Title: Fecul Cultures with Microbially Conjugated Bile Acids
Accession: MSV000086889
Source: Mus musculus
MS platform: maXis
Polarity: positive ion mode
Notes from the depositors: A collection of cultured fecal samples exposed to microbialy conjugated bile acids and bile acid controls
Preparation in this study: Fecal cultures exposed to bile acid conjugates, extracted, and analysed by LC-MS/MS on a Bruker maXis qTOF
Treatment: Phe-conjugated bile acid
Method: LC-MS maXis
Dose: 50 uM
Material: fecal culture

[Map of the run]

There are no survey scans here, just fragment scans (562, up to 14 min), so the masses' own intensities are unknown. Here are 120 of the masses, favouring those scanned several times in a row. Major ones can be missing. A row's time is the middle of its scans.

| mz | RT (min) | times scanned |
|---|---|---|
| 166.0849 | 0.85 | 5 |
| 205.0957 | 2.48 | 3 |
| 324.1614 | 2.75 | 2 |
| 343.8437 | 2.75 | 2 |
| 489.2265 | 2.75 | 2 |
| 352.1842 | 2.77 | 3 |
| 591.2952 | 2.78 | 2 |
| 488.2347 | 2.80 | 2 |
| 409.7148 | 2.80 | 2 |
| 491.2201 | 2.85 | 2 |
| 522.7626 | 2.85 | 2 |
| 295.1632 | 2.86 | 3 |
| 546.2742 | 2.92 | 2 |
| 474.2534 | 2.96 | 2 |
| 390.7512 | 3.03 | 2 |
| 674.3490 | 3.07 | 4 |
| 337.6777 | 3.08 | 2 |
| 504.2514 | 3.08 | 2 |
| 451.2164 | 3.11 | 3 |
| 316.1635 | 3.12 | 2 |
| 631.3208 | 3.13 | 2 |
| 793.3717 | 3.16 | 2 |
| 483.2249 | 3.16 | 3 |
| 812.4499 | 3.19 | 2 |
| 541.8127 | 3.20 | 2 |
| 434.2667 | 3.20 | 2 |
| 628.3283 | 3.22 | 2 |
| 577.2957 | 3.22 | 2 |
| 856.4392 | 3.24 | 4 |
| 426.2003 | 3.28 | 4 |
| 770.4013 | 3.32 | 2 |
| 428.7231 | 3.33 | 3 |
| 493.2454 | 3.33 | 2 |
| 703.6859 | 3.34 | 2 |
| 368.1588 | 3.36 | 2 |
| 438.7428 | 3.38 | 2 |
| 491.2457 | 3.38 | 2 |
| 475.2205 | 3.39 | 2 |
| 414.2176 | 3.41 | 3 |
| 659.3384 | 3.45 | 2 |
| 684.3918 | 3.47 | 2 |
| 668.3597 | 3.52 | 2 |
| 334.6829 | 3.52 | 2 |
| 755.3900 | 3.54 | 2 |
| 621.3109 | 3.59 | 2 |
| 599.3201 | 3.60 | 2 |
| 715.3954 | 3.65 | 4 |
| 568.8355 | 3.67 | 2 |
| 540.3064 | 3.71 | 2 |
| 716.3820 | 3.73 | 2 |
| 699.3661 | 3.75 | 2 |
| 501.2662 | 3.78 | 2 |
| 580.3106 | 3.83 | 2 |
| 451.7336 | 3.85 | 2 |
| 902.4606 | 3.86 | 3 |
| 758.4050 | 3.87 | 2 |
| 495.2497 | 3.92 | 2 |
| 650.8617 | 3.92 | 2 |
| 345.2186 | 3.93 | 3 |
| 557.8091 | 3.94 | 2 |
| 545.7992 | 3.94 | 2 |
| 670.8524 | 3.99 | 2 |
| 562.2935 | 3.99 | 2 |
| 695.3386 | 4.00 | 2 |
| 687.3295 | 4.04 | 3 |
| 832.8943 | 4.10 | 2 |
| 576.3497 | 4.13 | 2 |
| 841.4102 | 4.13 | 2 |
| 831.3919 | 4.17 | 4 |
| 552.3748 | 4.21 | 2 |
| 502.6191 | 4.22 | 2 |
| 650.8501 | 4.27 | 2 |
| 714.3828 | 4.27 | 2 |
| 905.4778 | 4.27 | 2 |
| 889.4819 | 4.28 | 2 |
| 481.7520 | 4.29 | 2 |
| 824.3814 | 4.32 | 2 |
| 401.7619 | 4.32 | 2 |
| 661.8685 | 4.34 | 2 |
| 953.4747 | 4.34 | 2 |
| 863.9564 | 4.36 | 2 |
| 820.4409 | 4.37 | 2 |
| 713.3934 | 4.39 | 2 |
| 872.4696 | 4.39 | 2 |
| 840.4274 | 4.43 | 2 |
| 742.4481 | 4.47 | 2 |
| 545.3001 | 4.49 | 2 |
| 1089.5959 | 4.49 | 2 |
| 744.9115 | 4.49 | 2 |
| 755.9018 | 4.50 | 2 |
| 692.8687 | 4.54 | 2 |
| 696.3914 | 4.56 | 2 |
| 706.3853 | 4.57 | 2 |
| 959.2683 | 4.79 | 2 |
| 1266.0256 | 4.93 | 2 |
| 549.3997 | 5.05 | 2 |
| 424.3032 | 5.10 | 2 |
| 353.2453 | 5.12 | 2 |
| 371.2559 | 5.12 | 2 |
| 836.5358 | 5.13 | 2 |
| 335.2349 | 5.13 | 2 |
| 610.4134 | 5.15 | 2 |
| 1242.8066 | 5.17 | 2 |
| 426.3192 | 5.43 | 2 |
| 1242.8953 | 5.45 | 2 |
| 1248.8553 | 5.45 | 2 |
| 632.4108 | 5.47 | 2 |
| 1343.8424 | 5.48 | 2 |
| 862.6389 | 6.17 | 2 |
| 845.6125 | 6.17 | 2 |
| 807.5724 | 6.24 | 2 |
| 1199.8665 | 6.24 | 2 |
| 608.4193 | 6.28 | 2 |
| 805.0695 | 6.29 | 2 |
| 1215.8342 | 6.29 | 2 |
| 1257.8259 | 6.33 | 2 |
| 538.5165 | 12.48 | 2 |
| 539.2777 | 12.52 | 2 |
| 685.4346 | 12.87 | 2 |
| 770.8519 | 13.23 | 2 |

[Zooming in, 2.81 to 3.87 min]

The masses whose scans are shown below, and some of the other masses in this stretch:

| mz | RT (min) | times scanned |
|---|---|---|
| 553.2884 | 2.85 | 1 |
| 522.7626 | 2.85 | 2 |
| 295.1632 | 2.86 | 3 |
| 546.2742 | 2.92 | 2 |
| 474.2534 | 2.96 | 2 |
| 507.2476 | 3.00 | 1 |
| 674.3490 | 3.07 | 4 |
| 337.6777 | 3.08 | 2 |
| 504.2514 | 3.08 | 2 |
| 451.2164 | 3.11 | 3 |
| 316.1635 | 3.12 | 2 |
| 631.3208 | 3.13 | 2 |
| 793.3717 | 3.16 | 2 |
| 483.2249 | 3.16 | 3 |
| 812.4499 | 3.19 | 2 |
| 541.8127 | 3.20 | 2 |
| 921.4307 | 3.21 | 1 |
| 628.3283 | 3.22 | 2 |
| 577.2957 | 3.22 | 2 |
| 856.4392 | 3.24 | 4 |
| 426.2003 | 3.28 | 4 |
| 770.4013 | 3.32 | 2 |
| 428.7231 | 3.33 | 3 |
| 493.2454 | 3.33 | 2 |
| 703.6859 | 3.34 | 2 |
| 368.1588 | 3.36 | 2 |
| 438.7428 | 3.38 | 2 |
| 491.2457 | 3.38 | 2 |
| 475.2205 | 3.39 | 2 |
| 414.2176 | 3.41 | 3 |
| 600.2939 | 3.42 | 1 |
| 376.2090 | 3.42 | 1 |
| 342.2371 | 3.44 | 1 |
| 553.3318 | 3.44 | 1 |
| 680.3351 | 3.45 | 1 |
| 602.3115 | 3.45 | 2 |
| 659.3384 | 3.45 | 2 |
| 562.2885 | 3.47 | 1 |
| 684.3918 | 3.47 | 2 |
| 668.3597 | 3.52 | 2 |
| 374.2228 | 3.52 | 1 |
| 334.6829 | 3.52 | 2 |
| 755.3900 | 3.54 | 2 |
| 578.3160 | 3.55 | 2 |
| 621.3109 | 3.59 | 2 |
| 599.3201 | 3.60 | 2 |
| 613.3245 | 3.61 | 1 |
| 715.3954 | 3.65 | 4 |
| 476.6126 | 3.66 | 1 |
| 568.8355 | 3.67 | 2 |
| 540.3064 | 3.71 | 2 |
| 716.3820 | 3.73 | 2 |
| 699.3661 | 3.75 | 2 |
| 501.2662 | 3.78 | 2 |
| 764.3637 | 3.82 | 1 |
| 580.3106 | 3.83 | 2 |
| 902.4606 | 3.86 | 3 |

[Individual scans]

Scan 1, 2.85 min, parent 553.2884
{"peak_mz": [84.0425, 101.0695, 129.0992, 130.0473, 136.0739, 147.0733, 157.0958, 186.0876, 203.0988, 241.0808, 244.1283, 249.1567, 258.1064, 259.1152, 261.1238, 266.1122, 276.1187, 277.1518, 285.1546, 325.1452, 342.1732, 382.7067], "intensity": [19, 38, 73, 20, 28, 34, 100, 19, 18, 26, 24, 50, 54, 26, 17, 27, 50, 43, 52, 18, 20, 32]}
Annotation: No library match. Formula: undetermined. By mass alone: 147.0733 C5H11N2O3+, 101.0695 C4H9N2O+.

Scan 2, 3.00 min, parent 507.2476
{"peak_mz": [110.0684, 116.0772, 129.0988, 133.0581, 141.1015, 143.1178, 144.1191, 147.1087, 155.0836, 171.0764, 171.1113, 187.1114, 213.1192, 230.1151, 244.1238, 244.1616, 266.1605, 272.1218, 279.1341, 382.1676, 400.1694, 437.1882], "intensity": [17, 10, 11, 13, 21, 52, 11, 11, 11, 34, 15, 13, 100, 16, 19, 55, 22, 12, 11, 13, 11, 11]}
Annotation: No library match. Formula: undetermined. By mass alone: 143.1178 C7H15N2O+.

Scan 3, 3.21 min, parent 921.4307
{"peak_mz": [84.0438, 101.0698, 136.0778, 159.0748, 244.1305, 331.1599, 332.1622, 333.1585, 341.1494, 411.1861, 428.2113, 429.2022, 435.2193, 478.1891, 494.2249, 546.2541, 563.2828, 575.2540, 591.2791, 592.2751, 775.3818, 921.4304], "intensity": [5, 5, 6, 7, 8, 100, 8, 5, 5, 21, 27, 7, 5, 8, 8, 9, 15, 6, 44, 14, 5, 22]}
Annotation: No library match. Formula: undetermined. By mass alone: 101.0698 C4H9N2O+, 84.0438 C4H6NO+.

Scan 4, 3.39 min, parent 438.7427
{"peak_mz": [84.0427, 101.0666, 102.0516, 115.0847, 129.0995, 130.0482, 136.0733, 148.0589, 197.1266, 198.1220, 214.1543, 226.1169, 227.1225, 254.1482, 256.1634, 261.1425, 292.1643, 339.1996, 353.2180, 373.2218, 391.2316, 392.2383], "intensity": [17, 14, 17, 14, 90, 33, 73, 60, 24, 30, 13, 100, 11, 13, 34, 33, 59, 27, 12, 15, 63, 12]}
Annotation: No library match. Formula: undetermined. By mass alone: 115.0847 C5H11N2O+.

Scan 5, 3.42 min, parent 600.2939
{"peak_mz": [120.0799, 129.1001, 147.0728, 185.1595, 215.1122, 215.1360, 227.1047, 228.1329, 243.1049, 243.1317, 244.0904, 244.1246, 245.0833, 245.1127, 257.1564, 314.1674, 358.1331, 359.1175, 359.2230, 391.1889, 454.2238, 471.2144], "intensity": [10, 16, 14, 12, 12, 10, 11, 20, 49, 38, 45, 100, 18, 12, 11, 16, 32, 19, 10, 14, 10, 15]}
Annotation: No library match. Formula: undetermined. By mass alone: 120.0799 C8H10N+.

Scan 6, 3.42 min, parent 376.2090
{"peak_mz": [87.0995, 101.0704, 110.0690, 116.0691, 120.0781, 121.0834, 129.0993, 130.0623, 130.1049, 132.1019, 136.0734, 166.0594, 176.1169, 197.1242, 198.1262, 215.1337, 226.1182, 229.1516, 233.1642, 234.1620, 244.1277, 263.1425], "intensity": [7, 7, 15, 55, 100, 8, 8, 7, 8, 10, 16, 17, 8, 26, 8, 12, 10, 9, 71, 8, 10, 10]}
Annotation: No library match. Formula: undetermined. By mass alone: 132.1019 C6H14NO2+, 116.0691 C5H10NO2+, 101.0704 C4H9N2O+.

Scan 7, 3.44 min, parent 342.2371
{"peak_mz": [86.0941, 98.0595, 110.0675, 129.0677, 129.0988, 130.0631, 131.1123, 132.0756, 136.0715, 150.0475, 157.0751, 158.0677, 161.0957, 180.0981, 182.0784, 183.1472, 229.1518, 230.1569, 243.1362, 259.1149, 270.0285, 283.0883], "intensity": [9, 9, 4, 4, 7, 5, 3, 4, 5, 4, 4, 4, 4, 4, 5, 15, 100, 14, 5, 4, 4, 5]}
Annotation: Tentatively diprotin A, CCC(C)C(N)C(=O)N1CCCC1C(=O)NC(C(=O)O)C(C)CC or a related isomer (C17H31N3O4, [M+H]+).
Annotated peaks:
229.1518 = C11H21N2O3+
183.1472 = C10H19N2O+
182.0784 = C9H12NO3+
161.0957 = C11H13O+
132.0756 = C4H10N3O2+
130.0631 = C9H8N+
98.0595 = C5H8NO+
86.0941 = C5H12N+
Structure candidates for C17H31N3O4 [M+H]+, most likely first:
diprotin A, CCC(C)C(N)C(=O)N1CCCC1C(=O)NC(C(=O)O)C(C)CC, p=37%
CCC(C)C(N)C(=O)N1CCC(C(=O)NC(C(=O)O)C(C)C)CC1, p=6%
Ile-Pro-Leu, CCC(C)C(N)C(=O)N1CCCC1C(=O)NC(CC(C)C)C(=O)O, p=3%
not listed, p=54%

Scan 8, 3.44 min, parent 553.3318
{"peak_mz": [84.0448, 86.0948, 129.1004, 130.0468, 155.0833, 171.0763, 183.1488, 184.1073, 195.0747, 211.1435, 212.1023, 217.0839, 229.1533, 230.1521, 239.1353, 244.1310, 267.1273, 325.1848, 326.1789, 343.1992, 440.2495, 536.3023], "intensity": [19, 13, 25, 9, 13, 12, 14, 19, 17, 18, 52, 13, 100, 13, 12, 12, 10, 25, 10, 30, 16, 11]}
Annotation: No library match. Formula: undetermined. Mass differences fit NH3 to 536.3023. By mass alone: 86.0948 C5H12N+, 84.0448 C4H6NO+. Commonly read as 84.0448 (glutamate or glutamine fragment), though other structures fit.

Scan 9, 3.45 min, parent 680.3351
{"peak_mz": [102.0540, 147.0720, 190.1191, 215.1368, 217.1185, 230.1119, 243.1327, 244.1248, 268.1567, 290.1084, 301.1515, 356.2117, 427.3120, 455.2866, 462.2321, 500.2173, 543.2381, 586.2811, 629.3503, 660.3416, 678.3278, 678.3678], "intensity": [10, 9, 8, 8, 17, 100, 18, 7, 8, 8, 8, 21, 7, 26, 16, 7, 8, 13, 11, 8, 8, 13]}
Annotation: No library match. Formula: undetermined. By mass alone: 102.0540 C4H8NO2+.

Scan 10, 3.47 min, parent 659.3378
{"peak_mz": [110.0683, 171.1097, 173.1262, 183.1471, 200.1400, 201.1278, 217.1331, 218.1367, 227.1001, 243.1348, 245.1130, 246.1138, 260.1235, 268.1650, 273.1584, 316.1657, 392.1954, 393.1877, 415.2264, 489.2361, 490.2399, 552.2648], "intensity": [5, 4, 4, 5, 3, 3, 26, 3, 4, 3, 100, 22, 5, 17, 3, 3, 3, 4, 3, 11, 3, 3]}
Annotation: Likely CC(NC(=O)C(N)C(C)C)C(=O)N1CCCC1C(=O)NC(Cc1ccccc1)C(=O)N1CCCC1C(=O)NC(CCC(=O)O)C(=O)O or a close isomer (C32H46N6O9, [M+H]+). Likely class: Carboxylic acids and derivatives.
Annotated peaks:
217.1331 = C13H17N2O+
183.1471 = C10H19N2O+

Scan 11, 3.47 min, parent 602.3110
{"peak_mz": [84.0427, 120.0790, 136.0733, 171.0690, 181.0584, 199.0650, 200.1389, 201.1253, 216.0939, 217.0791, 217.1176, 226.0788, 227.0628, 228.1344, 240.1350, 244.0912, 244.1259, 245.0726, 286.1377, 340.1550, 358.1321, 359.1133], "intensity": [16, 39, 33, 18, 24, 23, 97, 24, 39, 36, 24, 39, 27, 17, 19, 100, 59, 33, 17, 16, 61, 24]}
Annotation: C25H44N7O10+; most likely C25H43N7O10 as [M+H]+. No structure assigned.
Annotated peaks:
358.1321 = C13H20N5O7+
240.1350 = C16H18NO+
226.0788 = C9H12N3O4+
201.1253 = C14H17O+
181.0584 = C8H9N2O3+
136.0733 = C8H10NO+
120.0790 = C8H10N+
84.0427 = C4H6NO+
Structure candidates for C25H43N7O10 [M+H]+, most likely first:
CC(C)CC(NC(=O)C(CC(C)C)NC(=O)C(CC(N)=O)NC(=O)C(CCC(=O)O)NC(=O)C(N)CC(N)=O)C(=O)O, p=12%
not listed, p=88%

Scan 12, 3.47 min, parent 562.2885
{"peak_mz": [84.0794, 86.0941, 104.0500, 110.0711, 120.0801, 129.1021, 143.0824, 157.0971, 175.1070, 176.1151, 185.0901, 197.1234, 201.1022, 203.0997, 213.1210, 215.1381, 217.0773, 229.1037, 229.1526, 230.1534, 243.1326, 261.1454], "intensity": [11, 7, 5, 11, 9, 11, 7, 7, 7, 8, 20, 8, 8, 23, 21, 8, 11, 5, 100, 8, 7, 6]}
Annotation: C24H44N5O8S+; most likely C24H43N5O8S as [M+H]+. No structure assigned. This scan alone may not settle the call.
Annotated peaks:
261.1454 = C16H21O3+
243.1326 = C11H19N2O4+
229.1526 = C11H21N2O3+
215.1381 = C10H19N2O3+
213.1210 = C10H17N2O3+
203.0997 = C8H15N2O4+
197.1234 = C5H17N4O4+
185.0901 = C8H13N2O3+
176.1151 = C10H14N3+
175.1070 = C7H15N2O3+
157.0971 = C7H13N2O2+
143.0824 = C11H11+
129.1021 = C6H13N2O+
120.0801 = C8H10N+
110.0711 = C5H8N3+
104.0500 = C7H6N+
86.0941 = C5H12N+
84.0794 = C5H10N+

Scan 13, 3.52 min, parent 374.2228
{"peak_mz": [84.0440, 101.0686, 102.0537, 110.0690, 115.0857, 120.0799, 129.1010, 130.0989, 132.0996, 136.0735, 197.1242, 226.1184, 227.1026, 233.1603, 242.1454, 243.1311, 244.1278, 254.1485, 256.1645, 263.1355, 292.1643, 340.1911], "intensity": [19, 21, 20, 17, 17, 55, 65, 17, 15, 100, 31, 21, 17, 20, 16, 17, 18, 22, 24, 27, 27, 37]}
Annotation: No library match. Formula: undetermined. By mass alone: 120.0799 C8H10N+, 115.0857 C5H11N2O+, 102.0537 C4H8NO2+, 101.0686 C4H9N2O+, 84.0440 C4H6NO+. Commonly read as 120.0799 (phenylalanine immonium), 84.0440 (glutamate or glutamine fragment), though other structures fit.

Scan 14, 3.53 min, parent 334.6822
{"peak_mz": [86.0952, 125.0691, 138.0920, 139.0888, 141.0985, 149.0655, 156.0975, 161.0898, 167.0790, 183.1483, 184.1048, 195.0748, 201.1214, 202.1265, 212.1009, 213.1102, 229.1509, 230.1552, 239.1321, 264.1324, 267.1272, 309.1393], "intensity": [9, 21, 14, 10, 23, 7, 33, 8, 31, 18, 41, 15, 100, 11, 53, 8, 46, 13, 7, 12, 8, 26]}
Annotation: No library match. Formula: undetermined. By mass alone: 86.0952 C5H12N+.

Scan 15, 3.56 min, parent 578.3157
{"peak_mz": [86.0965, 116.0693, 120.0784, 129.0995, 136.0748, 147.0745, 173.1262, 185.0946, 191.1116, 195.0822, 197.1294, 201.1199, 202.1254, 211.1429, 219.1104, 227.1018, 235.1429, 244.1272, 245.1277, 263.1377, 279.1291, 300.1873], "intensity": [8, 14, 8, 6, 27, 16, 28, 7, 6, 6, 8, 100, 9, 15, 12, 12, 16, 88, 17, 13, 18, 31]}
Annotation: C28H44N5O8+; most likely C28H43N5O8 as [M+H]+. No structure assigned.
Annotated peaks:
244.1272 = C10H18N3O4+
235.1429 = C13H19N2O2+
227.1018 = C10H15N2O4+
219.1104 = C12H15N2O2+
211.1429 = C11H19N2O2+
197.1294 = C15H17+
191.1116 = C6H15N4O3+
185.0946 = C13H13O+
173.1262 = C8H17N2O2+
147.0745 = C5H11N2O3+
136.0748 = C8H10NO+
120.0784 = C8H10N+
116.0693 = C5H10NO2+
86.0965 = C5H12N+

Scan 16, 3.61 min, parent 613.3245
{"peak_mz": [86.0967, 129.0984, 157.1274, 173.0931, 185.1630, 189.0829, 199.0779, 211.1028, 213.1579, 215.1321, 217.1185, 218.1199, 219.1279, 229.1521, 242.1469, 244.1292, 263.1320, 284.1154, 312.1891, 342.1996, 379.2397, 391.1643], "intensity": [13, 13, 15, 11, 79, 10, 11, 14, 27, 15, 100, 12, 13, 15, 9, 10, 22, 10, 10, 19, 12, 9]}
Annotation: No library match. Formula: undetermined. By mass alone: 86.0967 C5H12N+.

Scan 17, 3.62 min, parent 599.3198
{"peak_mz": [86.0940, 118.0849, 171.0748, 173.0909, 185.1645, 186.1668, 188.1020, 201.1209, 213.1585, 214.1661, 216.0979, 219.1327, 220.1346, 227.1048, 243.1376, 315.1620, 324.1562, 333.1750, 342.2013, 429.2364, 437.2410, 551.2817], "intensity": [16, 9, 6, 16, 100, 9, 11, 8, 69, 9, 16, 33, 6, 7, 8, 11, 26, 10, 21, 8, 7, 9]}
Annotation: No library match. Formula: undetermined. By mass alone: 118.0849 C5H12NO2+, 86.0940 C5H12N+. Commonly read as 86.0940 (leucine or isoleucine immonium), though other structures fit.

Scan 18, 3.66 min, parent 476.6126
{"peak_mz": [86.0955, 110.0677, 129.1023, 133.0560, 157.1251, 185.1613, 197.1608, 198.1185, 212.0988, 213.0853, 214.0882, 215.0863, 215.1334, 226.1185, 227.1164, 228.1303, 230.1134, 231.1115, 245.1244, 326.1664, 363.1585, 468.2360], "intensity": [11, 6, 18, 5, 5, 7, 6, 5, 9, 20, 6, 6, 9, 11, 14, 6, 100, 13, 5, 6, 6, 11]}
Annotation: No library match. Formula: undetermined. By mass alone: 129.1023 C6H13N2O+, 86.0955 C5H12N+.

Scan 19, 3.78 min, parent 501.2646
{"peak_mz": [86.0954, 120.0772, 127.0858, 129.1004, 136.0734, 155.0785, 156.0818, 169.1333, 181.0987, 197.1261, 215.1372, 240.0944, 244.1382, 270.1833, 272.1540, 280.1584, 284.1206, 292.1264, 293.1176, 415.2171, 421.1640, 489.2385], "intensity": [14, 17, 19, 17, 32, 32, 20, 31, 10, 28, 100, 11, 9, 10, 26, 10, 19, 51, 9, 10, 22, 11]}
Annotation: Ion formula probably C26H37N4O6+. This spectrum alone may not be enough to confirm it.
Annotated peaks:
415.2171 = C23H31N2O5+
292.1264 = C14H18N3O4+
284.1206 = C12H18N3O5+
270.1833 = C18H24NO+
240.0944 = C10H14N3O4+
215.1372 = C10H19N2O3+
197.1261 = C10H17N2O2+
181.0987 = C14H13+
169.1333 = C9H17N2O+
155.0785 = C7H11N2O2+
136.0734 = C8H10NO+
129.1004 = C6H13N2O+
127.0858 = C6H11N2O+
86.0954 = C5H12N+
Structure candidates for C26H36N4O6 [M+H]+, most likely first:
CCC(C)C(NC(=O)C1CCCN1C(=O)C(Cc1ccccc1)NC(=O)C1CCCN1C=O)C(=O)O (in silico), p=8%
CC(C)CC(NC(=O)C1CCCN1C(=O)C(Cc1ccccc1)NC(=O)C1CCCN1C=O)C(=O)O (in silico), p=4%
not listed, p=88%

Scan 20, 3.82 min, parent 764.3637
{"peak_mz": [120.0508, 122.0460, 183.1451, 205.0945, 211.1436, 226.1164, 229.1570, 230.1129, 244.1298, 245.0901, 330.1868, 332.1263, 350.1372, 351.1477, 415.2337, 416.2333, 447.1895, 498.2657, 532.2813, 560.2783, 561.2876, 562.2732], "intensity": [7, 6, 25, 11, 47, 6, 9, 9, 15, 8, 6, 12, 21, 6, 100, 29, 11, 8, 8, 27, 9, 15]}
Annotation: Ion formula probably C35H54N7O10S+.
Annotated peaks:
229.1570 = C16H21O+
226.1164 = C10H16N3O3+
211.1436 = C11H19N2O2+
205.0945 = C11H13N2O2+
Structure candidates for C35H53N7O10S [M+H]+, most likely first:
CC(C)CC(NC(=O)C1CCCN1C(=O)C(CCS(C)=O)NC(=O)C(NC(=O)C(N)C(C)O)C(C)O)C(=O)NC(Cc1c[nH]c2ccccc12)C(=O)O (in silico), p=11%
CCC(C)C(NC(=O)C1CCCN1C(=O)C(CCS(C)=O)NC(=O)C(NC(=O)C(N)C(C)O)C(C)O)C(=O)NC(Cc1c[nH]c2ccccc12)C(=O)O (in silico), p=4%
not listed, p=85%

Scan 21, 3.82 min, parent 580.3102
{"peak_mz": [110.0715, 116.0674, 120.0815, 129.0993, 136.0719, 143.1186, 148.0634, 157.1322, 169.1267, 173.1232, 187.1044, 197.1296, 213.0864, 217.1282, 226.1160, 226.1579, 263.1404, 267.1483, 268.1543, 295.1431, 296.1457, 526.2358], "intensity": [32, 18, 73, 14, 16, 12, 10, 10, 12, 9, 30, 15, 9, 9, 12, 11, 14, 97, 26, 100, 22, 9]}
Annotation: Likely CC(NC(=O)C(NC(=O)C(Cc1ccccc1)NC(=O)C(N)Cc1ccccc1)C(C)C)C(=O)N1CCCC1C(=O)O or a close isomer (C31H41N5O6, [M+H]+).
Annotated peaks:
267.1483 = C17H19N2O+
263.1404 = C19H19O+
226.1579 = C16H20N+
226.1160 = C10H16N3O3+
217.1282 = C8H17N4O3+
213.0864 = C9H13N2O4+
197.1296 = C15H17+
157.1322 = C8H17N2O+

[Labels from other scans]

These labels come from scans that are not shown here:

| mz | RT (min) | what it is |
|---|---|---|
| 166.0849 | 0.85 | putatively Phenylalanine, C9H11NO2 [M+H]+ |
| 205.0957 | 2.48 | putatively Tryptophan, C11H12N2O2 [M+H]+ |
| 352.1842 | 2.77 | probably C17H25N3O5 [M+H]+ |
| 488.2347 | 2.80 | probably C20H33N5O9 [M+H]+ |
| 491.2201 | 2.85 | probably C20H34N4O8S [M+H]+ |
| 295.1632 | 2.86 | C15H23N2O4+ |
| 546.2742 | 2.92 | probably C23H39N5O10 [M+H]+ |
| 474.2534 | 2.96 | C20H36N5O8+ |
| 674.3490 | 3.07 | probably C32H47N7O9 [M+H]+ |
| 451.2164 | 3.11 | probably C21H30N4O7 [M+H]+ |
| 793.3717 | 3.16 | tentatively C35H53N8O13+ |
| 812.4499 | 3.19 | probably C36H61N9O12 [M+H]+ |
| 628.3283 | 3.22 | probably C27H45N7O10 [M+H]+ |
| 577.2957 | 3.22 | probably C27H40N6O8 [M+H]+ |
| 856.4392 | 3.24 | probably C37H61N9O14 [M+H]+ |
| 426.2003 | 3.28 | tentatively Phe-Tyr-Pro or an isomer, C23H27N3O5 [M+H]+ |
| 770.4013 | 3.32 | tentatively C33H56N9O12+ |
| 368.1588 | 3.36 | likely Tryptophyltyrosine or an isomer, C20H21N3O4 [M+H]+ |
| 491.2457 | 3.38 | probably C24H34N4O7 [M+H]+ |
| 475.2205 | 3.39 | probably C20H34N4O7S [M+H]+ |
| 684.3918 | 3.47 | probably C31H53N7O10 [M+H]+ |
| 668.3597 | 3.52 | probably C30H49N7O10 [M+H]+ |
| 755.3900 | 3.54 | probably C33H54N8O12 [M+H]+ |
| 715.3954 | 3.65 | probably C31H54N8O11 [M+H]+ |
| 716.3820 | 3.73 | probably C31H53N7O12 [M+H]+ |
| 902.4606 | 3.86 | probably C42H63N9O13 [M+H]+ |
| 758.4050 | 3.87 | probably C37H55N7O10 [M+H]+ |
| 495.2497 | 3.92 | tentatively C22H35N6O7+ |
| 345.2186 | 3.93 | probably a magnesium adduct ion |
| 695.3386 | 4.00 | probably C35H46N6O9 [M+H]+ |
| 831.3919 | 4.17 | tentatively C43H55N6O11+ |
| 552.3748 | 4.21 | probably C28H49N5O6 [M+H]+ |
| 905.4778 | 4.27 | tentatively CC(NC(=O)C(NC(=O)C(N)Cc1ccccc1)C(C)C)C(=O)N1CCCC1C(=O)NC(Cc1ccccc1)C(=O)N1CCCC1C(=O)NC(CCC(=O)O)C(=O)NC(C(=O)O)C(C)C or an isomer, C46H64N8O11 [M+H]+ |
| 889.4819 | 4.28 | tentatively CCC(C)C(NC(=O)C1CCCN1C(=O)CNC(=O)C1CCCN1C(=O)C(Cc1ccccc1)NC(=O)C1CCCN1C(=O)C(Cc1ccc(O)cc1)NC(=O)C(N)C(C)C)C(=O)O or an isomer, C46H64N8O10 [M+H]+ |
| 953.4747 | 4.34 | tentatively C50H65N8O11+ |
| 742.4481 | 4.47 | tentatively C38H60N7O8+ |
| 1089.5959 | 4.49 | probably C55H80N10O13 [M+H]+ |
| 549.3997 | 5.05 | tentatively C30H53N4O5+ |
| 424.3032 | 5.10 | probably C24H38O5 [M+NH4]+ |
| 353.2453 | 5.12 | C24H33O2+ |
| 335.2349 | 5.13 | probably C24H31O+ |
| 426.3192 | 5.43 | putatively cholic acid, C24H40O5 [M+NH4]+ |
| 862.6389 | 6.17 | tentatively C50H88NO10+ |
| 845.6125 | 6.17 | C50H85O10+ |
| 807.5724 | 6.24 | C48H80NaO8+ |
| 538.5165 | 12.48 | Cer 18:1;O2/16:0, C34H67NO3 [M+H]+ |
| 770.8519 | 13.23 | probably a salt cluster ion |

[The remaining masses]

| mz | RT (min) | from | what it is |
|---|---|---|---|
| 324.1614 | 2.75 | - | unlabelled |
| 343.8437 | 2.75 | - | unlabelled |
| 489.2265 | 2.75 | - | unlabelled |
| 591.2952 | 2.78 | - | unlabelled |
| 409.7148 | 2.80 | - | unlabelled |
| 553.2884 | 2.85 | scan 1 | unlabelled |
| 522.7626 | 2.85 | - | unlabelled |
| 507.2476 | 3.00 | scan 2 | unlabelled |
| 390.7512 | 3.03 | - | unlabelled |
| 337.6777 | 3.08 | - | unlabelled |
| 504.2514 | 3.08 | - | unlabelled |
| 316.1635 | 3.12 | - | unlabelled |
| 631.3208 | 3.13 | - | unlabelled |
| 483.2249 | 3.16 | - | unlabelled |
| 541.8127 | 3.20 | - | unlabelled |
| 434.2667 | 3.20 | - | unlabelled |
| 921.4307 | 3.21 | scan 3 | unlabelled |
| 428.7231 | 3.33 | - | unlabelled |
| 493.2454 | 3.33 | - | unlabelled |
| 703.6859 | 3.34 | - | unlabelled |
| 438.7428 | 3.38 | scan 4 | unlabelled |
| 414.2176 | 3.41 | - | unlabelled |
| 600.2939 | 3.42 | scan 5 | unlabelled |
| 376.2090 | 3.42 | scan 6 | unlabelled |
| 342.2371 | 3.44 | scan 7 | tentatively diprotin A or an isomer, C17H31N3O4 [M+H]+ |
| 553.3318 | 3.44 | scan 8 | unlabelled |
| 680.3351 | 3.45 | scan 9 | unlabelled |
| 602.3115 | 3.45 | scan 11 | probably C25H43N7O10 [M+H]+ |
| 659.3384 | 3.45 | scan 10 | likely CC(NC(=O)C(N)C(C)C)C(=O)N1CCCC1C(=O)NC(Cc1ccccc1)C(=O)N1CCCC1C(=O)NC(CCC(=O)O)C(=O)O or an isomer, C32H46N6O9 [M+H]+ |
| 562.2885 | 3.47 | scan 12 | probably C24H43N5O8S [M+H]+ |
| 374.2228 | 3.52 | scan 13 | unlabelled |
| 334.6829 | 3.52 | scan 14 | unlabelled |
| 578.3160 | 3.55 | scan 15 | probably C28H43N5O8 [M+H]+ |
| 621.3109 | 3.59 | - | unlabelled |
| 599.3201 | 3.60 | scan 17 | unlabelled |
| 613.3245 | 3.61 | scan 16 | unlabelled |
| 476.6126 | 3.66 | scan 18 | unlabelled |
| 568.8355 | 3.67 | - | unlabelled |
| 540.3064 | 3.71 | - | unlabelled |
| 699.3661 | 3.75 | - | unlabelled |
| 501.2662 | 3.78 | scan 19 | tentatively C26H37N4O6+ |
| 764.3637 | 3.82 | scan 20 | tentatively C35H54N7O10S+ |
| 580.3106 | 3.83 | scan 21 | likely CC(NC(=O)C(NC(=O)C(Cc1ccccc1)NC(=O)C(N)Cc1ccccc1)C(C)C)C(=O)N1CCCC1C(=O)O or an isomer, C31H41N5O6 [M+H]+ |
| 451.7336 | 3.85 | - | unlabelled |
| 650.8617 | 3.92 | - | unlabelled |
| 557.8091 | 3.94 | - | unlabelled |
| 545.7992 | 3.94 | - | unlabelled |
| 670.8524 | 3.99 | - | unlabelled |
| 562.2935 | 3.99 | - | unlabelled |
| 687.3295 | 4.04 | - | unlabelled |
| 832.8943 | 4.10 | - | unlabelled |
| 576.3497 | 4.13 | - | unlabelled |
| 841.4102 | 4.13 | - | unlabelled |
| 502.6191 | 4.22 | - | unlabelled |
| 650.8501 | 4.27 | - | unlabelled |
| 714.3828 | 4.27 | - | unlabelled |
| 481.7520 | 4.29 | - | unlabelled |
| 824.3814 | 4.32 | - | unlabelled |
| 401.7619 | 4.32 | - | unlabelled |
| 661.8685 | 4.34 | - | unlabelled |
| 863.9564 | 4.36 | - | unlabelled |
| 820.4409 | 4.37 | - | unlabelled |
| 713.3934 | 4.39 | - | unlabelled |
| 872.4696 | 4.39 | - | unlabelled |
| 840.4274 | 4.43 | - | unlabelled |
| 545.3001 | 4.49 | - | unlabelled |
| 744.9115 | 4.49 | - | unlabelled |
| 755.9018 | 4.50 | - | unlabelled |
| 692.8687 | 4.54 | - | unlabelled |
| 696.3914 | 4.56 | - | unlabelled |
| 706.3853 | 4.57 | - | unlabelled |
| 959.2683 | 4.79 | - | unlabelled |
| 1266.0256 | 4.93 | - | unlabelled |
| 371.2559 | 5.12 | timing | probably [M+H-2H2O]+ of the molecule that gives 424.3032 (C24H38O5) |
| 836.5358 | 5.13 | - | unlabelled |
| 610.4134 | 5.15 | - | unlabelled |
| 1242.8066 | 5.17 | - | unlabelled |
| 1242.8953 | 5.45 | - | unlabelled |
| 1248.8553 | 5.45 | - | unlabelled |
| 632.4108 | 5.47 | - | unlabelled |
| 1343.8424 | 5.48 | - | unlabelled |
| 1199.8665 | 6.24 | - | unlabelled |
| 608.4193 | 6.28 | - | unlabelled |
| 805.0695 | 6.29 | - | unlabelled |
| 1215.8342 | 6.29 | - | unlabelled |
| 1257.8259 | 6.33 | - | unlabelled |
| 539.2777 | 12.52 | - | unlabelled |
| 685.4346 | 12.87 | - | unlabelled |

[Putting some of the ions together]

- At 5.10 min, 2 masses probably come from one molecule, C24H38O5: 424.3032 [M+NH4]+ and 371.2559 [M+H-2H2O]+.